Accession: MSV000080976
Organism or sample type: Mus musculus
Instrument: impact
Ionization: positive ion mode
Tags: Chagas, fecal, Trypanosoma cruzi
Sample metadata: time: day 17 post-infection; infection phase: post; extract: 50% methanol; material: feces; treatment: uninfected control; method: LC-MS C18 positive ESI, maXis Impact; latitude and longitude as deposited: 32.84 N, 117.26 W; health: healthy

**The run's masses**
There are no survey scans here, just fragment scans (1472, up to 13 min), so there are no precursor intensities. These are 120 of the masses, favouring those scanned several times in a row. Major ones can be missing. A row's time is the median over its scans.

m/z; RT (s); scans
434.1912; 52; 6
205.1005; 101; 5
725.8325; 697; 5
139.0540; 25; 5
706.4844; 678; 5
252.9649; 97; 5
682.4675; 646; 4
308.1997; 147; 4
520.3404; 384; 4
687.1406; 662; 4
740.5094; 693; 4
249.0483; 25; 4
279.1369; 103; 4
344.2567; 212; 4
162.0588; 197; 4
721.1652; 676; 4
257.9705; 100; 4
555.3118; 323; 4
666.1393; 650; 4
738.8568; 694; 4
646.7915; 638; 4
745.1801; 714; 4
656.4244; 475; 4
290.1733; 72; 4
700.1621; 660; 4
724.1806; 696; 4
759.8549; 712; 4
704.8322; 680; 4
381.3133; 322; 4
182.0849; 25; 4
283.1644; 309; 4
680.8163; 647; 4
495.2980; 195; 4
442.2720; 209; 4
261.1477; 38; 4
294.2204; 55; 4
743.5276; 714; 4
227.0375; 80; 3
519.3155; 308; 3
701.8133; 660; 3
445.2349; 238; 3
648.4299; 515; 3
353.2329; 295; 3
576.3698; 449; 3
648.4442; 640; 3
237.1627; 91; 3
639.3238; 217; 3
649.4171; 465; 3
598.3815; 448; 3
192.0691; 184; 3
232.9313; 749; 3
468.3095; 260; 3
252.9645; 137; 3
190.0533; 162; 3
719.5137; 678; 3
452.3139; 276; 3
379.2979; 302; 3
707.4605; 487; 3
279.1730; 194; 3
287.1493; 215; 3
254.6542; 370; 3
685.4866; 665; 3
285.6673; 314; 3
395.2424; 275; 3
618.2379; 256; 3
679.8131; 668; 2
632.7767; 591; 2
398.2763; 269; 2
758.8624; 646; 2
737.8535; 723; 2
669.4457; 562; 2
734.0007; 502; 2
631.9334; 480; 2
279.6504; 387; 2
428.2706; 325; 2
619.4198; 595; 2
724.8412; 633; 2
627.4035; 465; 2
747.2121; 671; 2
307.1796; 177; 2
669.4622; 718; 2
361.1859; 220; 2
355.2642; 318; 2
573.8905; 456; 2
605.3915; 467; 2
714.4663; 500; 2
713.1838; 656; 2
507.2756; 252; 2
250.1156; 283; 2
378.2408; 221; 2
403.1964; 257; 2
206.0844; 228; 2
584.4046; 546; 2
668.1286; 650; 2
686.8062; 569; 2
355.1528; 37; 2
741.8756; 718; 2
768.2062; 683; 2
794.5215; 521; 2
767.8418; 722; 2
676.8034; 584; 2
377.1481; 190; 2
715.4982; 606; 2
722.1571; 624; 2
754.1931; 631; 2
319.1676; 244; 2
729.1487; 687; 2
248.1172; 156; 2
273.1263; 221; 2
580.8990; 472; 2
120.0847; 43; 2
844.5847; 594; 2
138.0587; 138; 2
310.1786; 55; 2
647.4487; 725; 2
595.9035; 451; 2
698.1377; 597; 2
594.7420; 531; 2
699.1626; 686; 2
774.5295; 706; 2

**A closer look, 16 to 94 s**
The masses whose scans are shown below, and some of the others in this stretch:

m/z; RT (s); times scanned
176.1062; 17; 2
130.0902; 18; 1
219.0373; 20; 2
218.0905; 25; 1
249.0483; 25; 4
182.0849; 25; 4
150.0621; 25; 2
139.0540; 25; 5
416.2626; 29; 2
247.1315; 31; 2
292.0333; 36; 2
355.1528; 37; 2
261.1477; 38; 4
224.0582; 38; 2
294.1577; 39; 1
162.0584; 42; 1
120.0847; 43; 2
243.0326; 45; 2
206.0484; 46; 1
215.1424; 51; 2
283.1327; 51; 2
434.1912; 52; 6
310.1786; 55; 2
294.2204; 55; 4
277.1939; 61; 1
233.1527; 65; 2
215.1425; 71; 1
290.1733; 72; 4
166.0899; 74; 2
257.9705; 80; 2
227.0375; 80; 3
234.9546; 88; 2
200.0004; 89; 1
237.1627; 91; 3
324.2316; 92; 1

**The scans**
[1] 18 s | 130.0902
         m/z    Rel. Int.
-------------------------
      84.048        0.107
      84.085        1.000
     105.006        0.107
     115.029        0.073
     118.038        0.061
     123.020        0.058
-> Losses from the precursor: CH2O2 to 84.085, C2H6O to 84.048. No formula scored well. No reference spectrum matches.

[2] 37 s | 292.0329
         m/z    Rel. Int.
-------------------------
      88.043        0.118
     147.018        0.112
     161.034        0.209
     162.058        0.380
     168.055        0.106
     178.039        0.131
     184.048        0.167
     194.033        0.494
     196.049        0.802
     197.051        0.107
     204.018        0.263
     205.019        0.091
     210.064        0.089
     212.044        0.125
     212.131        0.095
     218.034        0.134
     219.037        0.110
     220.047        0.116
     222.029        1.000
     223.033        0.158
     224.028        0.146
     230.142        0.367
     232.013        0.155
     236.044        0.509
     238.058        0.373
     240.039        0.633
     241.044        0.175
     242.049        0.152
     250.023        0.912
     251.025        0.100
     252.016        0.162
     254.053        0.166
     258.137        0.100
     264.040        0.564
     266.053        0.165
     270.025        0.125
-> Likely calcium adduct ion: CaC12H14NO3S+. Estimated probability 0.84.

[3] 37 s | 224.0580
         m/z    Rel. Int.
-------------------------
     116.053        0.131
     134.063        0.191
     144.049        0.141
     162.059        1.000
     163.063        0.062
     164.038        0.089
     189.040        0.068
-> Tentative composition C10H10NO5+. A better scan would help confirm this. Much of the strong signal is not assigned to this ion.

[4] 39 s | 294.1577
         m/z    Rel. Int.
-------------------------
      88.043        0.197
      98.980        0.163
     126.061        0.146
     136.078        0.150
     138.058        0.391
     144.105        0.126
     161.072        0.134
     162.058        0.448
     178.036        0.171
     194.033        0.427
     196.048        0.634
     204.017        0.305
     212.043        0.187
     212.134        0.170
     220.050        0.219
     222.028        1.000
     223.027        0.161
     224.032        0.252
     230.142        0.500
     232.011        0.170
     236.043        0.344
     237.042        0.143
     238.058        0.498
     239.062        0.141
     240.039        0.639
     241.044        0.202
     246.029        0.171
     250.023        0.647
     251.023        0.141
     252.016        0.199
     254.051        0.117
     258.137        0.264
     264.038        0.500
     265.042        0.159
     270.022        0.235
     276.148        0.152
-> Likely calcium adduct ion: CaC9H26N4O4+. Estimated probability 0.56.

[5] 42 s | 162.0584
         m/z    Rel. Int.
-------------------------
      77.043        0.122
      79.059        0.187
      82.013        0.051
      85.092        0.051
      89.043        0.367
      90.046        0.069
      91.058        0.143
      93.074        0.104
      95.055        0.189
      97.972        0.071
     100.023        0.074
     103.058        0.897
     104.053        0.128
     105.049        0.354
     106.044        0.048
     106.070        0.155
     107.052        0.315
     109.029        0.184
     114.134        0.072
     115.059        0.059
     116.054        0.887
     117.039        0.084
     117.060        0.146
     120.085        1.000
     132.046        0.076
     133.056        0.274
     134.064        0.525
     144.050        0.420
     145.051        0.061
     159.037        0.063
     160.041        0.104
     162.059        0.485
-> Tentative composition C6H12NO2S+. A better scan would help confirm this. Estimated probability 0.68.
Peaks: 77.043: C3H9S+ (C3H3NO2 lost); 89.043: C4H9S+ (C2H3NO2 lost); 91.058: C4H11S+ (C2HNO2 lost); 100.023: C4H6NS+ (C2H6O2 lost); 103.058: C5H11S+ (CHNO2 lost); 104.053: C4H10NS+ (C2H2O2 lost); 106.070: C4H12NS+ (C2O2 lost); 107.052: C4H11OS+ (C2HNO lost); 116.054: C5H10NS+ (CH2O2 lost); 134.064: C5H12NOS+ (CO lost); 144.050: C6H10NOS+ (H2O lost); 162.059: C6H12NO2S+ (precursor)

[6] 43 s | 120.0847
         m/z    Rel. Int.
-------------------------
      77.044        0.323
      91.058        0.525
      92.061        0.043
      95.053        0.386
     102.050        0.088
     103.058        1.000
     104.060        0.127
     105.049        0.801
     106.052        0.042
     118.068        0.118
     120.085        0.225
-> Tentative composition C5H14NS+. This spectrum alone may not be enough to confirm it. Estimated probability 0.80.
Peaks: 77.044: C3H9S+ (C2H5N lost); 91.058: C4H11S+ (CH3N lost); 103.058: C5H11S+ (NH3 lost); 120.085: C5H14NS+ (precursor)

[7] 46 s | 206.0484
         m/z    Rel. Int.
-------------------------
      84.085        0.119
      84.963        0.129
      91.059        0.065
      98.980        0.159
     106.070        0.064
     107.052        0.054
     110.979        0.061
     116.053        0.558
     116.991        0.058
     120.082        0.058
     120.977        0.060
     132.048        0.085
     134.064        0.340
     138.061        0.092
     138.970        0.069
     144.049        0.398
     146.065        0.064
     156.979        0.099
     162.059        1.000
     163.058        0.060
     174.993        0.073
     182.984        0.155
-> Tentative composition C7H12NO4S+. A better scan would help confirm this. Estimated probability 0.65.
Peaks: 91.059: C4H11S+; 106.070: C4H12NS+ (C3O4 lost); 107.052: C4H11OS+ (C3HNO3 lost); 116.053: C5H10NS+ (C2H2O4 lost); 132.048: C5H10NOS+ (C2H2O3 lost); 134.064: C5H12NOS+ (C2O3 lost); 144.049: C6H10NOS+ (CH2O3 lost); 162.059: C6H12NO2S+ (CO2 lost)

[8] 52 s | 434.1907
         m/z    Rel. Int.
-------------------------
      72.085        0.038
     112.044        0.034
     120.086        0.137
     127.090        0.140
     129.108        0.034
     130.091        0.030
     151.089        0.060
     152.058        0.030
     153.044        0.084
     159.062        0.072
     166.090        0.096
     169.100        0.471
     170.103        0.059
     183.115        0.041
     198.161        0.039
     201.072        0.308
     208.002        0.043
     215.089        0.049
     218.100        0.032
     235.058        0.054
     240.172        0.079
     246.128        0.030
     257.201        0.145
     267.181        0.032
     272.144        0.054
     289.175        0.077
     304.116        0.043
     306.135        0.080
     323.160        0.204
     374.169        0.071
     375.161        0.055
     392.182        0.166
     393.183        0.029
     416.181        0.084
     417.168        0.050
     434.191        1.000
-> Ion C17H32N5O4S2+, likely [M+H]+ of C17H31N5O4S2; structure open. A better scan would help confirm this. Estimated probability 0.81.
Peaks: 120.086: C5H14NS+; 166.090: C6H16NO2S+; 183.115: C9H15N2O2+; 198.161: C10H20N3O+; 215.089: C14H15S+; 218.100: C13H16NS+; 240.172: C12H22N3O2+; 246.128: C10H20N3O2S+; 272.144: C12H22N3O2S+; 304.116: C12H22N3O2S2+; 374.169: C15H28N5O2S2+ (C2H4O2 lost); 392.182: C15H30N5O3S2+ (C2H2O lost); 416.181: C17H30N5O3S2+ (H2O lost); 417.168: C17H29N4O4S2+ (NH3 lost); 434.191: C17H32N5O4S2+ (precursor)

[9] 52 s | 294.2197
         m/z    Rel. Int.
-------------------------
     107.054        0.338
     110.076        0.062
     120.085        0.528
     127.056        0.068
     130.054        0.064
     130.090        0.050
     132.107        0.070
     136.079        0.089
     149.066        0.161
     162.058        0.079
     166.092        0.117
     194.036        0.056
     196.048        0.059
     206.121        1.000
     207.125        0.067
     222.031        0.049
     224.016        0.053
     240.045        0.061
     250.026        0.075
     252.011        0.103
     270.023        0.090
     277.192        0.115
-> Tentative composition C16H28N3O2+. Much of the strong signal is not assigned to this ion.

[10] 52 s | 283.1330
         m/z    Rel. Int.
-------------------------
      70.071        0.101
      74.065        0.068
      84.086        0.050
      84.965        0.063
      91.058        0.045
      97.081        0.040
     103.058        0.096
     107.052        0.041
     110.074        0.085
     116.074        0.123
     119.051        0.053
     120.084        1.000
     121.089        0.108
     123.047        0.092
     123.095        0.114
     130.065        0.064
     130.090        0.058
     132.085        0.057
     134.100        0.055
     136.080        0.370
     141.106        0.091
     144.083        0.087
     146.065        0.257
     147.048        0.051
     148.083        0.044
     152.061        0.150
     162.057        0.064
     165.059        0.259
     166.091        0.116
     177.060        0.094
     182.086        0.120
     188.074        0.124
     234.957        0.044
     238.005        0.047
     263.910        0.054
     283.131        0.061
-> Tentative composition C13H19N2O5+. Much of the strong signal is not assigned to this ion.

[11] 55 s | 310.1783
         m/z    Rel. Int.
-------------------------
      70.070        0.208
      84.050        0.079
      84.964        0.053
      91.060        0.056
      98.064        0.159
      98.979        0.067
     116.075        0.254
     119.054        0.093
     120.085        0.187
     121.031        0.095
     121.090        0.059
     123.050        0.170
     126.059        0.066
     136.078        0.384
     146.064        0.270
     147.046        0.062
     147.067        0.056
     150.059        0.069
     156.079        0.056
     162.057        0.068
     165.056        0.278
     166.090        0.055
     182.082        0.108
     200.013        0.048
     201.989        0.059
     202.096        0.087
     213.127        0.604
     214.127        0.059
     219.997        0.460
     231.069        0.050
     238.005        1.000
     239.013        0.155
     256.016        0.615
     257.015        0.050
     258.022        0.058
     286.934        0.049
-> Tentative composition C15H24N3O4+. This spectrum alone may not be enough to confirm it. Much of the strong signal is not assigned to this ion.

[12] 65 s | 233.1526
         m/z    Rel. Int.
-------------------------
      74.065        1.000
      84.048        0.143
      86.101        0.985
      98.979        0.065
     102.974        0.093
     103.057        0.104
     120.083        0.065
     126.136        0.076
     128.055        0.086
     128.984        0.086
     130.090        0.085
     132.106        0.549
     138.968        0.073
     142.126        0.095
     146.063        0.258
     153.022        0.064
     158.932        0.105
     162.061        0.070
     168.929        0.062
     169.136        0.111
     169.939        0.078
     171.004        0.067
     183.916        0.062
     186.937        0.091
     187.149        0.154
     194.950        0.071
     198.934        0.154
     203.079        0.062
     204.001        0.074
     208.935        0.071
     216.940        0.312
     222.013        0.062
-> Tentative composition C10H21N2O4+. A better scan would help confirm this. Much of the strong signal is not assigned to this ion.

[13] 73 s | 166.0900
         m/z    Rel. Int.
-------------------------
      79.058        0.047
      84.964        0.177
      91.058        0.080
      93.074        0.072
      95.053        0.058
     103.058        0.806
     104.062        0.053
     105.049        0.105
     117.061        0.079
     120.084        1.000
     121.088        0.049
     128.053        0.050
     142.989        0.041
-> Losses from the precursor: CH2O2 to 120.084. Tentative formulas, best first: C6H16NO2S+ 0.62. Top candidate: [M+H]+ of C6H15NO2S. If C6H16NO2S+: assigned ions: 120.084 C5H14NS+, 103.058 C5H11S+, 91.058 C4H11S+. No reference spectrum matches.

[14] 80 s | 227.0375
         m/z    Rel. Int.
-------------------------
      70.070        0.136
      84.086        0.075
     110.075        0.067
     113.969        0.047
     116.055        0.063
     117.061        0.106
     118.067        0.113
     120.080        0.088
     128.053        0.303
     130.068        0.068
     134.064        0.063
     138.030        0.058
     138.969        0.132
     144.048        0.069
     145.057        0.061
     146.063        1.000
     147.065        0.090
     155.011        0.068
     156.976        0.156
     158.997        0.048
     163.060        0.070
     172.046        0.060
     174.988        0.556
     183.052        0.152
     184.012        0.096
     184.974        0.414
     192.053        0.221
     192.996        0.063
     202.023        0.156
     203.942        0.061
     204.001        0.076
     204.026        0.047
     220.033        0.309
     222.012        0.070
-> No formula scored well. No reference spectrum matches.

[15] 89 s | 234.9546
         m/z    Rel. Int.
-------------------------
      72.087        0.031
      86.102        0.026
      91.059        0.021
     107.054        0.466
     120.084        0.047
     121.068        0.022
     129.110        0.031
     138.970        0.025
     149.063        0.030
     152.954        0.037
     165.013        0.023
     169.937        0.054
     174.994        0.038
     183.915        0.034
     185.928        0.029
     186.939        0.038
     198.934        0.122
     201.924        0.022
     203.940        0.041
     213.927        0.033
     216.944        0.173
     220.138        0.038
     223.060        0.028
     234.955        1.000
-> Likely inorganic or metal-containing ion. A better scan would help confirm this. Estimated probability 0.78.

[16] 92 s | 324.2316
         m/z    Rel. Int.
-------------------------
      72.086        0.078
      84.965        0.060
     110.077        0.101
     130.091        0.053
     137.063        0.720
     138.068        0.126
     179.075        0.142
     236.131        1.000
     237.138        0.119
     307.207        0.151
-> Ion C17H30N3O3+, likely [M+H]+ of C17H29N3O3; structure open.

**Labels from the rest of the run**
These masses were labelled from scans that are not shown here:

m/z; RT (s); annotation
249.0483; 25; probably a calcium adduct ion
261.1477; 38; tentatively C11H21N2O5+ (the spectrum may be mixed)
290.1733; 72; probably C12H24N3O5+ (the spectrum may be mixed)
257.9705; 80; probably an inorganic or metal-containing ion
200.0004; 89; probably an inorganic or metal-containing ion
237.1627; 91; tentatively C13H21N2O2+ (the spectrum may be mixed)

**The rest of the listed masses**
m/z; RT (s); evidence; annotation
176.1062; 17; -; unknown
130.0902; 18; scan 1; unknown
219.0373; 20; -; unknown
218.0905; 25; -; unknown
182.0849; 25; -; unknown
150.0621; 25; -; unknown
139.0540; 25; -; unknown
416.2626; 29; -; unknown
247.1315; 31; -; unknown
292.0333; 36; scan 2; probably a calcium adduct ion
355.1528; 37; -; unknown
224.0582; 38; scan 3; tentatively C10H10NO5+ (the spectrum may be mixed)
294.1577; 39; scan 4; probably a calcium adduct ion
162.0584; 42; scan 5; tentatively C6H12NO2S+
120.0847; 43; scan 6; tentatively C5H14NS+
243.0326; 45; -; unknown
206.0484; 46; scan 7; tentatively C7H12NO4S+
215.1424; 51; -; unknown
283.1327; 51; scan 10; tentatively C13H19N2O5+ (the spectrum may be mixed)
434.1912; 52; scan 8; probably C17H31N5O4S2 [M+H]+
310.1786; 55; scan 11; tentatively C15H24N3O4+ (the spectrum may be mixed)
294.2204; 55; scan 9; tentatively C16H28N3O2+ (the spectrum may be mixed)
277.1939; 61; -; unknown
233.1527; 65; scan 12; tentatively C10H21N2O4+ (the spectrum may be mixed)
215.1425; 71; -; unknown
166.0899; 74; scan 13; unknown
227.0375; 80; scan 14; unknown
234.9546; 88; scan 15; probably an inorganic or metal-containing ion
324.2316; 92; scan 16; probably C17H29N3O3 [M+H]+